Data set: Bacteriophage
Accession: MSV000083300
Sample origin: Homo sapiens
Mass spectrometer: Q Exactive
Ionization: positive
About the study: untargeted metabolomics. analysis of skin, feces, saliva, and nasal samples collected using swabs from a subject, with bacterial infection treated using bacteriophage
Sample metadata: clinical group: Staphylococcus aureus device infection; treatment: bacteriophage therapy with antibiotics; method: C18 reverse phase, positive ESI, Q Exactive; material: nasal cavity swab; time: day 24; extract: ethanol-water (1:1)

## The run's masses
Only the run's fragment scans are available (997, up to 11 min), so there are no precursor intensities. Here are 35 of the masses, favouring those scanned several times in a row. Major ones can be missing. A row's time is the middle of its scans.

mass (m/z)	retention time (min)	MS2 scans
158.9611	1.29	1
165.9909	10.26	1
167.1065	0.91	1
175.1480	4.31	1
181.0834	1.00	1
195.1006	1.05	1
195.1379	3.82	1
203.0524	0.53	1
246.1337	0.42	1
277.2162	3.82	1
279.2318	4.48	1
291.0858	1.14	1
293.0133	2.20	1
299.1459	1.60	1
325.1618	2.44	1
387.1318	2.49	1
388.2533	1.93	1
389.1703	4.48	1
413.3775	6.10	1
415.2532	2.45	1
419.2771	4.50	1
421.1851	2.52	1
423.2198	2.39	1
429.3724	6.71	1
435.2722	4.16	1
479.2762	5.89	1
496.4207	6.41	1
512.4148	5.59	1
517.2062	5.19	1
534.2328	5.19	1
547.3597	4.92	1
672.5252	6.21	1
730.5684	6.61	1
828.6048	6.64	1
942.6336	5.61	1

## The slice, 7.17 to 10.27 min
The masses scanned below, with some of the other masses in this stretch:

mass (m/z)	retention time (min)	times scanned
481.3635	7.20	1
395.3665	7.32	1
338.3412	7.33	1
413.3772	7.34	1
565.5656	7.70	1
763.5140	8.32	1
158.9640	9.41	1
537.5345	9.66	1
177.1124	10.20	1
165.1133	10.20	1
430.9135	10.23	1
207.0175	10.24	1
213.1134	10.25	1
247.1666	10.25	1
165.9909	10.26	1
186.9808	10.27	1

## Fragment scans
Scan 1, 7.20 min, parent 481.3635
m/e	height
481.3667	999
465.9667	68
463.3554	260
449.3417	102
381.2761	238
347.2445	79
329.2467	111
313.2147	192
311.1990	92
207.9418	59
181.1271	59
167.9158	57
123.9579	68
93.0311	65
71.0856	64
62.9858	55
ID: By mass alone: 71.0856 C5H11+. Candidate ion formulas, none certain: C25H54O6P+, score 0.33; C30H50NaO3+, score 0.11.

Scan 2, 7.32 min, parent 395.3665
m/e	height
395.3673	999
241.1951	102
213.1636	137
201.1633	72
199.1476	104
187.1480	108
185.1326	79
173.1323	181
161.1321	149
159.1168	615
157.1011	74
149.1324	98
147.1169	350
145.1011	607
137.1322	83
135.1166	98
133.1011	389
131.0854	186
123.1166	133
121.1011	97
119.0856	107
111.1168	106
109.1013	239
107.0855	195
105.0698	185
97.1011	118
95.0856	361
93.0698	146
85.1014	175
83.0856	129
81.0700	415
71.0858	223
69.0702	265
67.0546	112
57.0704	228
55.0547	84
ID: Ion C29H47+, likely [M+H-2H2O]+ of C29H50O2; structure open.
Peaks:
  55.0547 C4H7+
  57.0704 C4H9+
  67.0546 C5H7+
  69.0702 C5H9+
  71.0858 C5H11+
  81.0700 C6H9+
  83.0856 C6H11+
  85.1014 C6H13+
  93.0698 C7H9+
  95.0856 C7H11+
  97.1011 C7H13+
  105.0698 C8H9+
  107.0855 C8H11+
  109.1013 C8H13+
  111.1168 C8H15+
  119.0856 C9H11+
  121.1011 C9H13+
  123.1166 C9H15+
  131.0854 C10H11+
  133.1011 C10H13+
  135.1166 C10H15+
  137.1322 C10H17+
  145.1011 C11H13+
  147.1169 C11H15+
  149.1324 C11H17+
  157.1011 C12H13+
  159.1168 C12H15+
  161.1321 C12H17+
  173.1323 C13H17+
  185.1326 C14H17+
  187.1480 C14H19+
  199.1476 C15H19+
  201.1633 C15H21+
  213.1636 C16H21+
  241.1951 C18H25+
  395.3673 C29H47+ (precursor)

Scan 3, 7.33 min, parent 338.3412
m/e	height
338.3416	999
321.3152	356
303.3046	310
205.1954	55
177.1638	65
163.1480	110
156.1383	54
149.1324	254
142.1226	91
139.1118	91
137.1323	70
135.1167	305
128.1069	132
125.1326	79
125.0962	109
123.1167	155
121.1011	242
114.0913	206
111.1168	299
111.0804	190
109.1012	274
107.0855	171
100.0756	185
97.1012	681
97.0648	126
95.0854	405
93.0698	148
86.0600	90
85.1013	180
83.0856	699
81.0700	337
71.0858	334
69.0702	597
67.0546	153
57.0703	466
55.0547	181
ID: Ion C22H44NO+, likely [M+H]+ of C22H43NO; structure open.
Peaks:
  55.0547 C4H7+
  57.0703 C4H9+
  67.0546 C5H7+
  69.0702 C5H9+
  71.0858 C5H11+
  81.0700 C6H9+
  83.0856 C6H11+
  85.1013 C6H13+
  86.0600 C4H8NO+
  93.0698 C7H9+
  95.0854 C7H11+
  97.0648 C6H9O+
  97.1012 C7H13+
  100.0756 C5H10NO+
  107.0855 C8H11+
  109.1012 C8H13+
  111.0804 C7H11O+
  111.1168 C8H15+
  114.0913 C6H12NO+
  121.1011 C9H13+
  123.1167 C9H15+
  125.0962 C8H13O+
  125.1326 C9H17+
  128.1069 C7H14NO+
  135.1167 C10H15+
  137.1323 C10H17+
  139.1118 C9H15O+
  142.1226 C8H16NO+
  149.1324 C11H17+
  156.1383 C9H18NO+
  163.1480 C12H19+
  177.1638 C13H21+
  303.3046 C22H39+ loss of H2O + NH3
  321.3152 C22H41O+ loss of NH3
  338.3416 C22H44NO+ (precursor)

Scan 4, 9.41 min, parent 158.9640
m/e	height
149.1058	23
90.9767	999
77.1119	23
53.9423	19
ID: Reads as salt cluster ion.

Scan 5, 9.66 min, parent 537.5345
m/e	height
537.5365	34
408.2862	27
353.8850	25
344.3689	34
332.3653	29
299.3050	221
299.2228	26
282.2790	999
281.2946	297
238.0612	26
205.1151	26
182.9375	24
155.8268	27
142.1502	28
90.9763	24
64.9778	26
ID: Likely N-[2-(hexadecanoylamino)ethyl]hexadecanamide, CCCCCCCCCCCCCCCC(=O)NCCNC(=O)CCCCCCCCCCCCCCC or a close isomer (C34H68N2O2, [M+H]+).
Peaks:
  281.2946 C18H37N2+
  282.2790 C18H36NO+
  299.3050 C18H39N2O+
  537.5365 C34H69N2O2+ (precursor)

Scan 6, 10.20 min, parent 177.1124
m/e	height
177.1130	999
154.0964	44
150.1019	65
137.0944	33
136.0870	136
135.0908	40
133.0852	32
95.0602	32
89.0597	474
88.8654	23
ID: Tentative composition C9H13N4+.

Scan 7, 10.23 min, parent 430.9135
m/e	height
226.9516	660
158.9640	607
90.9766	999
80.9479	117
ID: Reads as salt cluster ion.

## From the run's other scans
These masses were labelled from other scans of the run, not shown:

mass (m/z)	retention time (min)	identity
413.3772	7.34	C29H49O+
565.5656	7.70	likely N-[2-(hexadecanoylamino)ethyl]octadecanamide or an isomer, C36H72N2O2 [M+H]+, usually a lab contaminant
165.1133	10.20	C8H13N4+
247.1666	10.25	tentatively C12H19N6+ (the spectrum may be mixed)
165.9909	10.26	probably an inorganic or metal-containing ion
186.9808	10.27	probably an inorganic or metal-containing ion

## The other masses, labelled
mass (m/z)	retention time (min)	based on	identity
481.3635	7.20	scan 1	unassigned
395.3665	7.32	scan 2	probably C29H50O2 [M+H-2H2O]+
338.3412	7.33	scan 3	probably C22H43NO [M+H]+
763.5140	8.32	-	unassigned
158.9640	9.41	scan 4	probably a salt cluster ion
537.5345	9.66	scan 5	likely N-[2-(hexadecanoylamino)ethyl]hexadecanamide or an isomer, C34H68N2O2 [M+H]+, usually a lab contaminant
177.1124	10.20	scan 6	tentatively C9H13N4+
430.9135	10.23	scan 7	probably a salt cluster ion
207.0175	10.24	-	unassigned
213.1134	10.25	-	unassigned